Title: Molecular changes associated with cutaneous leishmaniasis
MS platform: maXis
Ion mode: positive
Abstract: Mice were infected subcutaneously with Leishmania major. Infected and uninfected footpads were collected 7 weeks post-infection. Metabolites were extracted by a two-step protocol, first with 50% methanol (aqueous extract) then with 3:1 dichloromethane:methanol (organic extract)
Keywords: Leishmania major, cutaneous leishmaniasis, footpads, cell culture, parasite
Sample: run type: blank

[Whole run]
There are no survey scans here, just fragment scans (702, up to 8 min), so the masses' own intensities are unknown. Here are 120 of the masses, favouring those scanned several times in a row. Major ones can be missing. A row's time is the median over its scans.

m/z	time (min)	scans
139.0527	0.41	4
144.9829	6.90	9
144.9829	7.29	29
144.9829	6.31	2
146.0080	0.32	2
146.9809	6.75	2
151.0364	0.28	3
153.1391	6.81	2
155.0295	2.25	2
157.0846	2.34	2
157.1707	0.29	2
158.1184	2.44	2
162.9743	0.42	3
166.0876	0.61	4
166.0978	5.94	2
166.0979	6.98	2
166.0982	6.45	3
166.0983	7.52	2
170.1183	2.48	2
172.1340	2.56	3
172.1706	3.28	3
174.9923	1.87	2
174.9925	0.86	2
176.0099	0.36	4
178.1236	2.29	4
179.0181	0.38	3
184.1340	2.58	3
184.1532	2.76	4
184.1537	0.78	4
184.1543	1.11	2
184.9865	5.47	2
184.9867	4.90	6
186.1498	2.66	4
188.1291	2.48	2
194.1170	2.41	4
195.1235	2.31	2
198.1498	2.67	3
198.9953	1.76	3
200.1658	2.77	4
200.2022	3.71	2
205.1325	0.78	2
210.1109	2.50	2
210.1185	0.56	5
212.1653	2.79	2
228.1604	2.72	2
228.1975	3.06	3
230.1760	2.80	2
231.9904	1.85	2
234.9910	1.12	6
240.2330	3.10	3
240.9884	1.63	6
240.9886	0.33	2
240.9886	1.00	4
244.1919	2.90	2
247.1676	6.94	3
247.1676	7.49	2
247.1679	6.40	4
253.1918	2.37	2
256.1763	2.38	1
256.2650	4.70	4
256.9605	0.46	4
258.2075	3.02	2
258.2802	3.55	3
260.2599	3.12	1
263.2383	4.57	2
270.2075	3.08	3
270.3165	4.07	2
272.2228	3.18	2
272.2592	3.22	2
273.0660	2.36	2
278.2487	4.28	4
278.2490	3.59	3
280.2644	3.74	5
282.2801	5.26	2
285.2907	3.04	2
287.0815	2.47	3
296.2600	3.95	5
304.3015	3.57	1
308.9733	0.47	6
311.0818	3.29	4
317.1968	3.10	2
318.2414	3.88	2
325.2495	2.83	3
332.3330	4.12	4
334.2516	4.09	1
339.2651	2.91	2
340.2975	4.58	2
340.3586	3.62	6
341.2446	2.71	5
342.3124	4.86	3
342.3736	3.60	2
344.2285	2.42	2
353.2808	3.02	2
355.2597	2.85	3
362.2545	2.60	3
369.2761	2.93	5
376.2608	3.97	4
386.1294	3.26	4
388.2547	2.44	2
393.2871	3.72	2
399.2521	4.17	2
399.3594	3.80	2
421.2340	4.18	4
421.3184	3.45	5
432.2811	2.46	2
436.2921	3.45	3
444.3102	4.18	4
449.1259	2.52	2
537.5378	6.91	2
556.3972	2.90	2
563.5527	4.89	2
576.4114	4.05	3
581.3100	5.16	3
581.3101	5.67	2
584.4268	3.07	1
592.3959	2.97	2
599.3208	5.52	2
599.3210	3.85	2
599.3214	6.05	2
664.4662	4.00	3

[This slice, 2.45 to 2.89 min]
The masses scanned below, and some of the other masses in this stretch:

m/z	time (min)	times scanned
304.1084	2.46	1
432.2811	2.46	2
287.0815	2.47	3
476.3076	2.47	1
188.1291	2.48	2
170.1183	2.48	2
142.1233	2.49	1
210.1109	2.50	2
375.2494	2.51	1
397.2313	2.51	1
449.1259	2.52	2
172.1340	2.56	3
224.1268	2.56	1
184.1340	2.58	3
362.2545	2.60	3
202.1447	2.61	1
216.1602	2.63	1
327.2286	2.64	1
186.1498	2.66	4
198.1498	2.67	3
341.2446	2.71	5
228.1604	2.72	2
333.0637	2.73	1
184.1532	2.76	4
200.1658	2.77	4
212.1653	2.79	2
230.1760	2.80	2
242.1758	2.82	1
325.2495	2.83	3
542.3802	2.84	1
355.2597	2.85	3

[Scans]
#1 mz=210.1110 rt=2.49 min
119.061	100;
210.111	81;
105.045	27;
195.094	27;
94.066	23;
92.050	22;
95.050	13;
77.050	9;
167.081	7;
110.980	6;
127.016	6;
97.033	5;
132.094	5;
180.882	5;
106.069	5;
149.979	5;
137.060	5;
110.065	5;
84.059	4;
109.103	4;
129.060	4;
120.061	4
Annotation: Composition C9H17NNaO3+; not identified further. Another ion of the same compound would help confirm this. Much of the strong signal is not assigned to this ion.

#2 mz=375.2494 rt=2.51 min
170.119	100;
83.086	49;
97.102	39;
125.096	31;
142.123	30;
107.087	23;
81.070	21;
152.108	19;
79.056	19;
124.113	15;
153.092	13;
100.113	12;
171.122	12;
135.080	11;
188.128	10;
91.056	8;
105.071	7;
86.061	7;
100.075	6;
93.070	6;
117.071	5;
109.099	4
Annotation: Composition C18H35N2O6+; not identified further. Likely class: Fatty Acyls.

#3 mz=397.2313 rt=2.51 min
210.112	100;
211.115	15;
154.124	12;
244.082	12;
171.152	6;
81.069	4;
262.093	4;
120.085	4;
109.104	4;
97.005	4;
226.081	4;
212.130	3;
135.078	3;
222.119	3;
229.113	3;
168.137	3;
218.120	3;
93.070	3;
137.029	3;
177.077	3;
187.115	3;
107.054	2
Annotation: Composition C18H34N2NaO6+; not identified further. Another ion of the same compound would help confirm this.

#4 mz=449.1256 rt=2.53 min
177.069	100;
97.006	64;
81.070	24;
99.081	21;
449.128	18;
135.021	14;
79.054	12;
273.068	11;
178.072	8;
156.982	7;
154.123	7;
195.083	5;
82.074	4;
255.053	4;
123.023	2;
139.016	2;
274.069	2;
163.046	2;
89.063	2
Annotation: [M+H]+ of C15H31O9P3; best candidate, uncertain: CCC1(COP(C)(=O)OCC2(CC)COP(C)(=O)OC2)COP(C)(=O)OC1.
Chance of each structure for C15H31O9P3 [M+H]+:
CCC1(COP(C)(=O)OCC2(CC)COP(C)(=O)OC2)COP(C)(=O)OC1, p=64%
none of these, p=36%

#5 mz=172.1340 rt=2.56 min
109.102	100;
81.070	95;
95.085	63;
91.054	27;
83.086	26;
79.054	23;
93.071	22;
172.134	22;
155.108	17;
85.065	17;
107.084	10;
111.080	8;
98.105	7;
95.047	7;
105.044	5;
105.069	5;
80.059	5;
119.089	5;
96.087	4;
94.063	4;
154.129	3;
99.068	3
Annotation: Losses from the precursor: NH3 to 155.108, C3H9NO2 to 81.070. Composition C9H18NO2+; not identified further. This scan alone may not settle the call.

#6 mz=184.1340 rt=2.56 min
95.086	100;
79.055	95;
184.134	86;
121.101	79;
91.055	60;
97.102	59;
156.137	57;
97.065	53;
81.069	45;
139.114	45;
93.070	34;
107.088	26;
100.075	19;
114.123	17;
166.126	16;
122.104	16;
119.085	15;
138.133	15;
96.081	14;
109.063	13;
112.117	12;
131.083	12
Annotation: Composition C10H18NO2+; not identified further.
Chance of each structure:
azacycloundecane-2,11-dione, O=C1CCCCCCCCC(=O)N1 as [M+H]+, p=8%
10-amino-10-oxodecanoic acid, NC(=O)CCCCCCCCC(=O)O as [M+H-H2O]+, p=5%
none of these, p=87%

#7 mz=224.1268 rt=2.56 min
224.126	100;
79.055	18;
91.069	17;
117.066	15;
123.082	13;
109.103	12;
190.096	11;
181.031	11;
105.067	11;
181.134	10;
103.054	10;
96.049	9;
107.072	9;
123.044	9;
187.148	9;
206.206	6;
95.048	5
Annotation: Ion C10H19NNaO3+, likely [M+Na]+ of C10H19NO3; structure open. Likely class: Fatty Acyls. Another ion of the same compound would help confirm this.

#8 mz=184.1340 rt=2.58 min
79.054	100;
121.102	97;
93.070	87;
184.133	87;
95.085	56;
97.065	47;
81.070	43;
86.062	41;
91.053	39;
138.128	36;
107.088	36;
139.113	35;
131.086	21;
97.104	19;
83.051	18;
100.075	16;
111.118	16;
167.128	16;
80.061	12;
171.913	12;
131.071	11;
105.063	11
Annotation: Composition C10H18NO2+; not identified further.
Chance of each structure:
azacycloundecane-2,11-dione, O=C1CCCCCCCCC(=O)N1 as [M+H]+, p=8%
10-amino-10-oxodecanoic acid, NC(=O)CCCCCCCCC(=O)O as [M+H-H2O]+, p=5%
none of these, p=87%

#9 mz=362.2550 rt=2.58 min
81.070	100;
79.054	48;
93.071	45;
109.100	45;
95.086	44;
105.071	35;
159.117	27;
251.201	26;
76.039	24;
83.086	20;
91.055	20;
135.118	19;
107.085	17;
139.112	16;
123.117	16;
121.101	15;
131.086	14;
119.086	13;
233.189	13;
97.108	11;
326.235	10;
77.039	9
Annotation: Assigned product ions: 81.070 C6H9+, 79.054 C6H7+. Ion C18H36NO6+, likely [M+H]+ of C18H35NO6; structure open.
Chance of each structure for C18H35NO6 [M+H]+:
O=C(O)CNC(=O)CCCCCCCC(O)C(O)CCCCCCO (in silico), p=12%
none of these, p=88%

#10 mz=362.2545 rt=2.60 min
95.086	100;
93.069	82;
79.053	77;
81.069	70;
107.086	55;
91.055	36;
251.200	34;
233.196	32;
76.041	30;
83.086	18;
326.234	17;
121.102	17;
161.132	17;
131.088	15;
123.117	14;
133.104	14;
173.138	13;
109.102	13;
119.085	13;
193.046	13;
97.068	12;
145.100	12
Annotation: Losses from the precursor: 2 H2O to 326.234. Ion C18H36NO6+, likely [M+H]+ of C18H35NO6; structure open. Likely class: Carboxylic acids and derivatives. This scan alone may not settle the call.
Chance of each structure for C18H35NO6 [M+H]+:
O=C(O)CNC(=O)CCCCCCCC(O)C(O)CCCCCCO (in silico), p=11%
none of these, p=89%

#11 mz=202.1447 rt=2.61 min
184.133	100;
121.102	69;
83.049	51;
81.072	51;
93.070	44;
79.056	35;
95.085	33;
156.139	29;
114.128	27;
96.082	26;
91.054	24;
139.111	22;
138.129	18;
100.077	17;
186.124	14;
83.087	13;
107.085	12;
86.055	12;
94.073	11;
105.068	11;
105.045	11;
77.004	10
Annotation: Appears at about the same time as scan 7, and the two masses fit one molecule, C10H19NO3, as [M+Na]+ there and [M+H]+ here. So this ion is probably C10H20NO3+.
Chance of each structure for C10H19NO3 [M+H]+:
10-amino-10-oxodecanoic acid, NC(=O)CCCCCCCCC(=O)O, p=40%
none of these, p=60%

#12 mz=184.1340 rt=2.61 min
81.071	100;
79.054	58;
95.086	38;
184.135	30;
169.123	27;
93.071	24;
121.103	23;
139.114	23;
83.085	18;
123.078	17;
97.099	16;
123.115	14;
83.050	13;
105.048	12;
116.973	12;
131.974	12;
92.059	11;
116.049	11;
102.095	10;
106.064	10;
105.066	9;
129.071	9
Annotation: Composition C10H18NO2+; not identified further.

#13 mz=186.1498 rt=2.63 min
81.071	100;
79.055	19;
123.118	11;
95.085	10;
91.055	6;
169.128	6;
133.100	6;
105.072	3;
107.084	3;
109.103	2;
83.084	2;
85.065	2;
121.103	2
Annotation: Composition C10H20NO2+; not identified further.
Chance of each structure for C10H19NO2 [M+H]+:
Atagabalin, CC1CC(CN)(CC(=O)O)CC1C, p=26%
none of these, p=74%

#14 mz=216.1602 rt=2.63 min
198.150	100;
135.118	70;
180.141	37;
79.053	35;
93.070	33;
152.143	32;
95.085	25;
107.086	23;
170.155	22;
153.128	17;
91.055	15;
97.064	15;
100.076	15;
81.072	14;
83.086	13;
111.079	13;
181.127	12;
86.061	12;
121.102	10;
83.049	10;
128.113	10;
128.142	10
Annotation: Ion C11H22NO3+, likely [M+H]+ of C11H21NO3; structure open.
Chance of each structure for C11H21NO3 [M+H]+:
11-amino-11-oxoundecanoic acid, NC(=O)CCCCCCCCCC(=O)O (in silico), p=19%
11-amino-2-oxoundecanoic acid, NCCCCCCCCCC(=O)C(=O)O, p=3%
none of these, p=78%

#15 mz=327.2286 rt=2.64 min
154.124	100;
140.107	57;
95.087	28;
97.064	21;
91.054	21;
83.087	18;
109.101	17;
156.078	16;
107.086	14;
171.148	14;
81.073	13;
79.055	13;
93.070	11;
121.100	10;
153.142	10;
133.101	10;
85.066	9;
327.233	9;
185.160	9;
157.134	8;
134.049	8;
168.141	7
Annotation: Ion formula probably C17H31N2O4+.

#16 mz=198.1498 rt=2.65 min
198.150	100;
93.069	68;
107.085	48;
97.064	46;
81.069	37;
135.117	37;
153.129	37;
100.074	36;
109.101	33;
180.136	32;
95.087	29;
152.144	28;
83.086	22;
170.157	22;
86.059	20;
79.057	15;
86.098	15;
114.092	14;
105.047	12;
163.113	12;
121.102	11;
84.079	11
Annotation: Comes out with scan 14, and together they fit one molecule, C11H21NO3, as [M+H]+ there and [M+H-H2O]+ here. So this ion is probably C11H20NO2+.

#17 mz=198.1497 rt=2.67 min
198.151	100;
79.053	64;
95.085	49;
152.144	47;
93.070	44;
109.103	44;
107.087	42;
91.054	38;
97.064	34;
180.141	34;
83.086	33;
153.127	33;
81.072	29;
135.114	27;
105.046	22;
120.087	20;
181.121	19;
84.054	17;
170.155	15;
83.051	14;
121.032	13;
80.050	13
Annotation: Appears at about the same time as scan 14, and the two masses fit one molecule, C11H21NO3, as [M+H]+ there and [M+H-H2O]+ here. So this ion is probably C11H20NO2+.

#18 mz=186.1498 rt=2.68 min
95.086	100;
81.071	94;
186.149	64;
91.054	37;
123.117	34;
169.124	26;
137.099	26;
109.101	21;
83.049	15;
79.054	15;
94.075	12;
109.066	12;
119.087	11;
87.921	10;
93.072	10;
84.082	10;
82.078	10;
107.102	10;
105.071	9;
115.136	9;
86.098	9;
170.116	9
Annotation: Losses from the precursor: NH3 to 169.124, C3H9NO2 to 95.086. Composition C10H20NO2+; not identified further.

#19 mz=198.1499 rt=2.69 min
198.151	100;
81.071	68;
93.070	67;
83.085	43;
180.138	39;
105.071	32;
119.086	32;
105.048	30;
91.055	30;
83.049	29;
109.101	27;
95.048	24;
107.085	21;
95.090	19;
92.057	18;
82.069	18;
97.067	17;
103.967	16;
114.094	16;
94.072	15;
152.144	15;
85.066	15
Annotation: Elutes with scan 14, and the two masses fit one molecule, C11H21NO3, as [M+H]+ there and [M+H-H2O]+ here. That would make the ion C11H20NO2+.
Chance of each structure for C11H19NO2 [M+H]+:
Asenjonamide B, CCCCC=C(C)C(=O)C(C)C(N)=O, p=13%
[(2E)-3,7-dimethylocta-2,6-dienyl] carbamate, CC(C)=CCCC(C)=CCOC(N)=O, p=4%
none of these, p=83%

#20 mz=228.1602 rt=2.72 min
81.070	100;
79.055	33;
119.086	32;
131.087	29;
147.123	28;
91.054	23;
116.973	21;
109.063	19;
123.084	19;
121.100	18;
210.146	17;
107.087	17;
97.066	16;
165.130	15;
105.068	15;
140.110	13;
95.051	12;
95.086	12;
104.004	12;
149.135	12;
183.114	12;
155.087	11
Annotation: Ion formula probably C12H22NO3+.

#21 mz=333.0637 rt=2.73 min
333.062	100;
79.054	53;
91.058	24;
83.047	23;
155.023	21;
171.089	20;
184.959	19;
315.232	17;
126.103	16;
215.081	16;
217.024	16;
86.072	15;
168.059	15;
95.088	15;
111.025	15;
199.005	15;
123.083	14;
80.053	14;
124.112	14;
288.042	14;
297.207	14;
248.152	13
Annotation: Losses from the precursor: CH3NO to 288.042. Composition C12H14N4NaO4S+; not identified further. Another ion of the same compound would help confirm this.

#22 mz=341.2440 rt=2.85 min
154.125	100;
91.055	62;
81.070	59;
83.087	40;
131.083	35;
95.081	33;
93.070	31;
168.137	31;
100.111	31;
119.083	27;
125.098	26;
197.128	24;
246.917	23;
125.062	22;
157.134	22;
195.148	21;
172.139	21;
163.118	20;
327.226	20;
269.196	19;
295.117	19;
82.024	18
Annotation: Ion C18H33N2O4+, likely [M+H]+ of C18H32N2O4; structure open. This scan alone may not settle the call.

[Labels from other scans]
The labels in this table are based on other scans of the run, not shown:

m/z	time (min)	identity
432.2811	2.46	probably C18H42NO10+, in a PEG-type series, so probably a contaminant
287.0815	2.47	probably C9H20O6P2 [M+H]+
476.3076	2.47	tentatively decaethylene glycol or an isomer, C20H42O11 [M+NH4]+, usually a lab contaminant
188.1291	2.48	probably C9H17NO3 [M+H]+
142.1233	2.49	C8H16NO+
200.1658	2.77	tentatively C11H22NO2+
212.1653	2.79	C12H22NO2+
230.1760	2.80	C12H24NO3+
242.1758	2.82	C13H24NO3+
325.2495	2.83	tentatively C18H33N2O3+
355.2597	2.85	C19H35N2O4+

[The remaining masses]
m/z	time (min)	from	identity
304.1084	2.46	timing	probably [M+NH4]+ of the molecule that gives 287.0815 (C9H20O6P2)
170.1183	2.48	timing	probably [M+H-H2O]+ of the molecule that gives 188.1291 (C9H17NO3)
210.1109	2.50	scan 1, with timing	probably [M+Na]+ of the molecule that gives 188.1291 (C9H17NO3)
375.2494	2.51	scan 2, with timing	probably [2M+H]+ of the molecule that gives 188.1291 (C9H17NO3)
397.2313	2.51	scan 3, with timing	probably [2M+Na]+ of the molecule that gives 188.1291 (C9H17NO3)
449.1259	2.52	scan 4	tentatively CCC1(COP(C)(=O)OCC2(CC)COP(C)(=O)OC2)COP(C)(=O)OC1, C15H31O9P3 [M+H]+, usually a lab contaminant
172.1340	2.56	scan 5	probably C9H18NO2+
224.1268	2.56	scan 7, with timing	probably [M+Na]+ of the molecule that gives 202.1447 (C10H19NO3)
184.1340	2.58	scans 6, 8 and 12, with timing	probably [M+H-H2O]+ of the molecule that gives 202.1447 (C10H19NO3)
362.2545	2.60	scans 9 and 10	probably C18H35NO6 [M+H]+
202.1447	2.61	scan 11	probably C10H19NO3 [M+H]+
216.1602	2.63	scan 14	probably C11H21NO3 [M+H]+
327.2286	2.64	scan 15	tentatively C17H31N2O4+
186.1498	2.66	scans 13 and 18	C10H20NO2+
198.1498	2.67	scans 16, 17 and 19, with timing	probably [M+H-H2O]+ of the molecule that gives 216.1602 (C11H21NO3)
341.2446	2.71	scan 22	probably C18H32N2O4 [M+H]+
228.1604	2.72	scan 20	tentatively C12H22NO3+
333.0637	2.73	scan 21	probably C12H14N4NaO4S+
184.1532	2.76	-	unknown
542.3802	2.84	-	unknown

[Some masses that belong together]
- At 2.47 min, 2 masses probably come from one molecule, C9H20O6P2: 287.0815 [M+H]+ and 304.1084 [M+NH4]+.
- At 2.48 min, 5 masses probably come from one molecule, C9H17NO3: 188.1291 [M+H]+, 210.1109 [M+Na]+, 170.1183 [M+H-H2O]+, 375.2494 [2M+H]+ and 397.2313 [2M+Na]+.
- At 2.61 min, 3 masses probably come from one molecule, C10H19NO3: 202.1447 [M+H]+, 224.1268 [M+Na]+ and 184.1340 [M+H-H2O]+.
- At 2.63 min, 2 masses probably come from one molecule, C11H21NO3: 216.1602 [M+H]+ and 198.1498 [M+H-H2O]+.